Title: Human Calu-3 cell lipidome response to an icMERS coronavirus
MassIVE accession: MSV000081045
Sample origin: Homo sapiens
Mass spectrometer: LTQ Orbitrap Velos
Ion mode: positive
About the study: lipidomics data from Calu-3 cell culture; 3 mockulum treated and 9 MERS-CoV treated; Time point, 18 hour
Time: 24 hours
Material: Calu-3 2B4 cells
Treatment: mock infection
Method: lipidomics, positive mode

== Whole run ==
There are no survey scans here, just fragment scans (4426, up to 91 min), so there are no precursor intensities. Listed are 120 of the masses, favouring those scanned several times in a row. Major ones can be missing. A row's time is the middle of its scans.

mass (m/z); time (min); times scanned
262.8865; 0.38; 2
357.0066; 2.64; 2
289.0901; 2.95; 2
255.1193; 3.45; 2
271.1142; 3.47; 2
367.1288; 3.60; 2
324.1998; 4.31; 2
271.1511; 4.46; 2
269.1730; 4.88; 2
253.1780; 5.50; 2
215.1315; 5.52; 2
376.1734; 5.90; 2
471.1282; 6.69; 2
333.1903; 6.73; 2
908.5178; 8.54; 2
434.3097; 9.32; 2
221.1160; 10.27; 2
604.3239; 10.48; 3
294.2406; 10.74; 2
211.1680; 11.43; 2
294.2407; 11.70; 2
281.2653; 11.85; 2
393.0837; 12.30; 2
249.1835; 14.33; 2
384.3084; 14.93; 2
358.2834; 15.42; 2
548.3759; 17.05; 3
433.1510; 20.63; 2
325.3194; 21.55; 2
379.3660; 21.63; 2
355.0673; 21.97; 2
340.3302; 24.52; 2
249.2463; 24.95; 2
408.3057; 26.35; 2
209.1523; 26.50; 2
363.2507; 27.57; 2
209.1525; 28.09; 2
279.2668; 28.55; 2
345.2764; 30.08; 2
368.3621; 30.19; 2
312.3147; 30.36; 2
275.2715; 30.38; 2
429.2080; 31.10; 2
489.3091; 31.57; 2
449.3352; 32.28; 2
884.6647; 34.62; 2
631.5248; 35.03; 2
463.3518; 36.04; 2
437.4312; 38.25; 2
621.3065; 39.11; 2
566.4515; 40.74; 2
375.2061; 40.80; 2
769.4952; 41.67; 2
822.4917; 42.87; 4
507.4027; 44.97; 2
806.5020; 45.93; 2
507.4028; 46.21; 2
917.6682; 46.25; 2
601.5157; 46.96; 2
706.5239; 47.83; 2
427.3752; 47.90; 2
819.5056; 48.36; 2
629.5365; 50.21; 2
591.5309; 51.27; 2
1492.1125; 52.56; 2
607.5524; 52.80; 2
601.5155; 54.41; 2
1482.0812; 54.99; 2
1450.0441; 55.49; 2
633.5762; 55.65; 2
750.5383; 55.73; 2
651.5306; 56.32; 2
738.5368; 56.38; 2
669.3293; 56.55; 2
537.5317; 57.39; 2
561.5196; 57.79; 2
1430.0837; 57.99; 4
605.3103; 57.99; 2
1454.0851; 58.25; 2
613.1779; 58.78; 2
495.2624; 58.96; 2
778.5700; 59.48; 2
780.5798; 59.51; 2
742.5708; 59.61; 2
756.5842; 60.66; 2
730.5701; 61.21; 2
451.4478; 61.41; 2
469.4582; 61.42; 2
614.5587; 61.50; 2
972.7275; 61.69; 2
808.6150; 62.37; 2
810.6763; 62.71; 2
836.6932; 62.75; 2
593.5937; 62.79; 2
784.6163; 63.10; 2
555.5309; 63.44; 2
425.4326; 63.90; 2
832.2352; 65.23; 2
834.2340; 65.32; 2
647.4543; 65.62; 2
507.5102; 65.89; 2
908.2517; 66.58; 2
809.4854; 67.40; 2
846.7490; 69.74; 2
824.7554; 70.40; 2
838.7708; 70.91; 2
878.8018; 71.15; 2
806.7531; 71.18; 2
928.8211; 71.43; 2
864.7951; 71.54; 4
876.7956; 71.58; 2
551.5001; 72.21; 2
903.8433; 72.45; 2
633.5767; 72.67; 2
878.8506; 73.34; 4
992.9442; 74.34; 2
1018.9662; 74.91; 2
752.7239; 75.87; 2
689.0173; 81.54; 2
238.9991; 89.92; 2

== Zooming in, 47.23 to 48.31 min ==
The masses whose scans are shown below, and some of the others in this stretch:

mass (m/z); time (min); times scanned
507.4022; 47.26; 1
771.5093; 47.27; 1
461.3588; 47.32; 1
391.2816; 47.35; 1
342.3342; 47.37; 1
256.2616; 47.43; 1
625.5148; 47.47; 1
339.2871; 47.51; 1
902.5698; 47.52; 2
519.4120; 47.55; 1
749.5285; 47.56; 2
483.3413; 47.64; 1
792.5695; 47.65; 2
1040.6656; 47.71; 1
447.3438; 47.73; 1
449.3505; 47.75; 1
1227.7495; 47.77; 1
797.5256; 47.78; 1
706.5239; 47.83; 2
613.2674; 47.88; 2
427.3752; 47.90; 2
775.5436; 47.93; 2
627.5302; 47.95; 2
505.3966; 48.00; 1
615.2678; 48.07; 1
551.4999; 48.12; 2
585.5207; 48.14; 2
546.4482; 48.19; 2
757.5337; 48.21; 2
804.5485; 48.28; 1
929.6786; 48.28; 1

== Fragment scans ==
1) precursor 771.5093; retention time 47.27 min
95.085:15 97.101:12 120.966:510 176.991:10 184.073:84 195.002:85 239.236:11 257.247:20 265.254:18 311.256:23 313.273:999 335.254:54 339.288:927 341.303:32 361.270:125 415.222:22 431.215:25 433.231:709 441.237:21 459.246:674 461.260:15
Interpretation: Best ion formula, uncertain: C40H77NaO10P+.
Peak formulas, by exact mass:
459.246 C21H41NaO7P+
433.231 C19H39NaO7P+
361.270 C21H38NaO3+
339.288 C21H39O3+
335.254 C19H36NaO3+
313.273 C19H37O3+
195.002 C3H9NaO6P+

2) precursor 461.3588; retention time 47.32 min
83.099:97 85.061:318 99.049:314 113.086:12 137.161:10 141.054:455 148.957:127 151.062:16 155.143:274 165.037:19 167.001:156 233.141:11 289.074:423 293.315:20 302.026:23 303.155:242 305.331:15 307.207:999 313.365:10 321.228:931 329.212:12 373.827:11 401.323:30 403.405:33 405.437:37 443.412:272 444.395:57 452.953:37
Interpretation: Best ion formula, uncertain: C29H49O4+. A better scan would help confirm this. Some main peaks are unassigned, so the spectrum may be mixed.

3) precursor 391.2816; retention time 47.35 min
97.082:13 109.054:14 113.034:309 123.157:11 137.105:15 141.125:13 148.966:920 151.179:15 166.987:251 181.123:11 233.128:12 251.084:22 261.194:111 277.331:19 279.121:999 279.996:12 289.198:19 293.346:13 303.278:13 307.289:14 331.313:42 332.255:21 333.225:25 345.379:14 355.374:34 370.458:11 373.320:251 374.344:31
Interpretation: Best ion formula, uncertain: C24H39O4+. A better scan would help confirm this. Some main peaks are unassigned, so the spectrum may be mixed.

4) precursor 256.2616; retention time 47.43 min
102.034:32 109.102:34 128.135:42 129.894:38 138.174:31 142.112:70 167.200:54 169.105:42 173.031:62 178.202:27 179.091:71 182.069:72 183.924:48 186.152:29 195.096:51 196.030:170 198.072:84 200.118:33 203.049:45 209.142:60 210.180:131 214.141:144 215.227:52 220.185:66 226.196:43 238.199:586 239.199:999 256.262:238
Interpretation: Composition C16H34NO+; not identified further. A better scan would help confirm this. Some main peaks are unassigned, so the spectrum may be mixed.

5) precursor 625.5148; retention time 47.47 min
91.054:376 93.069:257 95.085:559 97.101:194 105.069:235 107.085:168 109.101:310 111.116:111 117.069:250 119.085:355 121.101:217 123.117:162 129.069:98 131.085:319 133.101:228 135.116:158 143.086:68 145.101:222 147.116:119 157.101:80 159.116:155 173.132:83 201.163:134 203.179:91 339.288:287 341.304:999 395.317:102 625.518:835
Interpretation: Best ion formula, uncertain: C41H69O4+.
Peak formulas, by exact mass:
625.518 precursor
341.304 C21H41O3+
339.288 C21H39O3+
203.179 C15H23+
201.163 C15H21+
173.132 C13H17+
159.116 C12H15+
157.101 C12H13+
147.116 C11H15+
145.101 C11H13+
143.086 C11H11+
135.116 C10H15+
133.101 C10H13+
131.085 C10H11+
129.069 C10H9+
123.117 C9H15+
121.101 C9H13+
119.085 C9H11+
117.069 C9H9+
111.116 C8H15+
109.101 C8H13+
107.085 C8H11+
105.069 C8H9+
97.101 C7H13+
95.085 C7H11+
93.069 C7H9+
91.054 C7H7+

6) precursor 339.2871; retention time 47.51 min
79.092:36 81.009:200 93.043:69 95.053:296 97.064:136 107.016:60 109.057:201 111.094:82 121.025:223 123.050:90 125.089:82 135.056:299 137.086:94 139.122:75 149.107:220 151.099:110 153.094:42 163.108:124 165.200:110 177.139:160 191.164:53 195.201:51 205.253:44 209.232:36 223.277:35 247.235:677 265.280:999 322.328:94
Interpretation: Composition C21H39O3+; not identified further. A better scan would help confirm this. Some main peaks are unassigned, so the spectrum may be mixed.

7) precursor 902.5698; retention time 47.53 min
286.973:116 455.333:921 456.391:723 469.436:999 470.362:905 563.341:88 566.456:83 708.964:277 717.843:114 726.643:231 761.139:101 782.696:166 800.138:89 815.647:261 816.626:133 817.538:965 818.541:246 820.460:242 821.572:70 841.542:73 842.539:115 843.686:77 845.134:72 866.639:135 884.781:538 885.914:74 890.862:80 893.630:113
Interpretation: Best ion formula, uncertain: C47H85NO13P+. A better scan would help confirm this.

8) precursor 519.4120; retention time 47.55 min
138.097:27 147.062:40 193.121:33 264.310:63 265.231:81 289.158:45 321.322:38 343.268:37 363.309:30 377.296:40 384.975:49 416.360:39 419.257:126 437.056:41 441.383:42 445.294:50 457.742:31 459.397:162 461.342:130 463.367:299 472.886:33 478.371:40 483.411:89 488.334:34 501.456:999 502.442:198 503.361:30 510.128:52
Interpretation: Best ion formula, uncertain: C31H55N2O4+. A better scan would help confirm this.

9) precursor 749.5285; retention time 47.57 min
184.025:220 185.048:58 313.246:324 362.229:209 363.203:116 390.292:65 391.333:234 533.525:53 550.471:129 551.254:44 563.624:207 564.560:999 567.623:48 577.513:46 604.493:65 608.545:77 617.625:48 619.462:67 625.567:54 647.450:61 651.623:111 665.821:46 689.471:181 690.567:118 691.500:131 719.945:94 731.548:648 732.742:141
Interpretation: Best ion formula, uncertain: C40H78O10P+. A better scan would help confirm this.

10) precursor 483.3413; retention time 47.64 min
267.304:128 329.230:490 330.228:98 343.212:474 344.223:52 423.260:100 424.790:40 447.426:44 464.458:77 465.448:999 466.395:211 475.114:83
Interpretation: Composition C29H48NaO4+; not identified further. A better scan would help confirm this.

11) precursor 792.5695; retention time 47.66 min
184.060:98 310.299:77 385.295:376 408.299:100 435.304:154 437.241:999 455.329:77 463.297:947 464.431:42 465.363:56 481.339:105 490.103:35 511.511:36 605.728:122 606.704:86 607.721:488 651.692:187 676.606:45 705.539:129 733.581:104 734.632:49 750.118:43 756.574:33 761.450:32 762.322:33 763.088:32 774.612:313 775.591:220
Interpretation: Best ion formula, uncertain: C42H83NO10P+. A better scan would help confirm this.

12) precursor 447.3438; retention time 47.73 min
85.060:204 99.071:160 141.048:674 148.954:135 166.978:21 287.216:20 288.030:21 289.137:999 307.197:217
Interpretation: Best ion formula, uncertain: C28H47O4+. A better scan would help confirm this. Some main peaks are unassigned, so the spectrum may be mixed.

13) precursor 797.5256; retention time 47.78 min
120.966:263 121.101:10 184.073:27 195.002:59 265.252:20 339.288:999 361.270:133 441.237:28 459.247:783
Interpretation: Best ion formula, uncertain: C42H79NaO10P+.
Peak formulas, by exact mass:
459.247 C21H41NaO7P+
361.270 C21H38NaO3+
339.288 C21H39O3+
195.002 C3H9NaO6P+

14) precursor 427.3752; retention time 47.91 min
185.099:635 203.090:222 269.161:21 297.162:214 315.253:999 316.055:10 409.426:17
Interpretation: Best ion formula, uncertain: C26H51O4+. Some main peaks are unassigned, so the spectrum may be mixed.

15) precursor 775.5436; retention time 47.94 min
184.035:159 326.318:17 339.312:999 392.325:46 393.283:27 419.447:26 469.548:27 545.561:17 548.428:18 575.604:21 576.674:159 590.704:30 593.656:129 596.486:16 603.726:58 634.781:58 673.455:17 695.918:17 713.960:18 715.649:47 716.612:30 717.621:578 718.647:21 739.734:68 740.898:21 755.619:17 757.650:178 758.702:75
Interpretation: Best ion formula, uncertain: C42H80O10P+. A better scan would help confirm this. Some main peaks are unassigned, so the spectrum may be mixed.

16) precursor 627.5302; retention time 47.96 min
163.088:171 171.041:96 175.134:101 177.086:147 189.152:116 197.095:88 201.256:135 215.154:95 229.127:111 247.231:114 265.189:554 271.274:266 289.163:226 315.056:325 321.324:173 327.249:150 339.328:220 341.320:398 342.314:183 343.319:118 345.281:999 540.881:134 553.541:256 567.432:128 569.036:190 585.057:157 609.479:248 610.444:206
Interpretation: Best ion formula, uncertain: C41H71O4+.

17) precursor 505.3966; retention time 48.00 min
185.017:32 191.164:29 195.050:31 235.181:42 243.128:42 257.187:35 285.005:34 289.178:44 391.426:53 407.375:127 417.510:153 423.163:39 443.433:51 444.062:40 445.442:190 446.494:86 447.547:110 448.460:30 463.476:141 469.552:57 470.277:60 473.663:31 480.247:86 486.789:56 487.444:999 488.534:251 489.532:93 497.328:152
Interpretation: Best ion formula, uncertain: C30H53N2O4+. A better scan would help confirm this.

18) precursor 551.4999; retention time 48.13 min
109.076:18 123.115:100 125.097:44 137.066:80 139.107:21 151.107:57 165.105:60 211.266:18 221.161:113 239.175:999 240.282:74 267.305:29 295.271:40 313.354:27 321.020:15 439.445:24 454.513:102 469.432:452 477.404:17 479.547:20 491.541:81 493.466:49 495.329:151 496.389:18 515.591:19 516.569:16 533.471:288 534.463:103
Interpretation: Composition C35H67O4+; not identified further. A better scan would help confirm this.

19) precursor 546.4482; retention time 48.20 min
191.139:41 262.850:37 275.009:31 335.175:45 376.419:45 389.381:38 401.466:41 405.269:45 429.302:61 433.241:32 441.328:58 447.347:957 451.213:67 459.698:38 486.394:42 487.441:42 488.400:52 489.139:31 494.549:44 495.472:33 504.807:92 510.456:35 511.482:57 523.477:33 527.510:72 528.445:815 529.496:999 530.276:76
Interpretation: Best ion formula, uncertain: C34H60NO4+.

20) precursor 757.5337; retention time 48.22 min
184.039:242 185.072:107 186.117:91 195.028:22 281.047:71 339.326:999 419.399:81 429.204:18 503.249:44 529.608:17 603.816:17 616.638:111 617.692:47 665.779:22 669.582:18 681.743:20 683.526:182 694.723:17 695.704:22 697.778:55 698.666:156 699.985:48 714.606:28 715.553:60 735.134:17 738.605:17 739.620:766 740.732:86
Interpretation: Best ion formula, uncertain: C42H78O9P+. A better scan would help confirm this.

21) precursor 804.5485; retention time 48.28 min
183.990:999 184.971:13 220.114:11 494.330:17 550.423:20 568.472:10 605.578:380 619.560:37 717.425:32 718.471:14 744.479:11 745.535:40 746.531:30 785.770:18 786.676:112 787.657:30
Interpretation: Best ion formula, uncertain: C46H79NO8P+. A better scan would help confirm this.

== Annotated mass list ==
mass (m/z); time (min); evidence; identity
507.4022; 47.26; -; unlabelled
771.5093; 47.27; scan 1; tentatively C40H77NaO10P+
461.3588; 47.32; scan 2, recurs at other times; tentatively C29H49O4+ (the spectrum may be mixed) (perhaps background, or a peak's tail)
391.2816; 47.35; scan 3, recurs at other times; tentatively C24H39O4+ (the spectrum may be mixed) (perhaps background, or a peak's tail)
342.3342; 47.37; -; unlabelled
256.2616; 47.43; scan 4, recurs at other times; probably C16H34NO+ (the spectrum may be mixed) (perhaps background, or a peak's tail)
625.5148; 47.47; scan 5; tentatively C41H69O4+
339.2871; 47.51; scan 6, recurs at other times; probably C21H39O3+ (the spectrum may be mixed) (perhaps background, or a peak's tail)
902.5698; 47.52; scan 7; tentatively C47H85NO13P+
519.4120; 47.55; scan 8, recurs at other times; tentatively C31H55N2O4+ (perhaps background, or a peak's tail)
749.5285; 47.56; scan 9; tentatively C40H78O10P+
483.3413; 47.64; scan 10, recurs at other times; probably C29H48NaO4+ (perhaps background, or a peak's tail)
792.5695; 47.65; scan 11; tentatively C42H83NO10P+
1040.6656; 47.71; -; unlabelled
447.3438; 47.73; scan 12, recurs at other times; tentatively C28H47O4+ (the spectrum may be mixed) (perhaps background, or a peak's tail)
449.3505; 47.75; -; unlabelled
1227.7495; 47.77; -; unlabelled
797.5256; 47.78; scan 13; tentatively C42H79NaO10P+
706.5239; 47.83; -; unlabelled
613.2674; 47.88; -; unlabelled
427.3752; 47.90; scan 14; tentatively C26H51O4+ (the spectrum may be mixed)
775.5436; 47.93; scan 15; tentatively C42H80O10P+ (the spectrum may be mixed)
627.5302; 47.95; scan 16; tentatively C41H71O4+
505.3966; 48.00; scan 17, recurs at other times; tentatively C30H53N2O4+ (perhaps background, or a peak's tail)
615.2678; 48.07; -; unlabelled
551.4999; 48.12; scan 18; probably C35H67O4+
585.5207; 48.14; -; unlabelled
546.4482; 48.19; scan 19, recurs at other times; tentatively C34H60NO4+ (perhaps background, or a peak's tail)
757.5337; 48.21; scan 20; tentatively C42H78O9P+
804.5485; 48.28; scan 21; tentatively C46H79NO8P+
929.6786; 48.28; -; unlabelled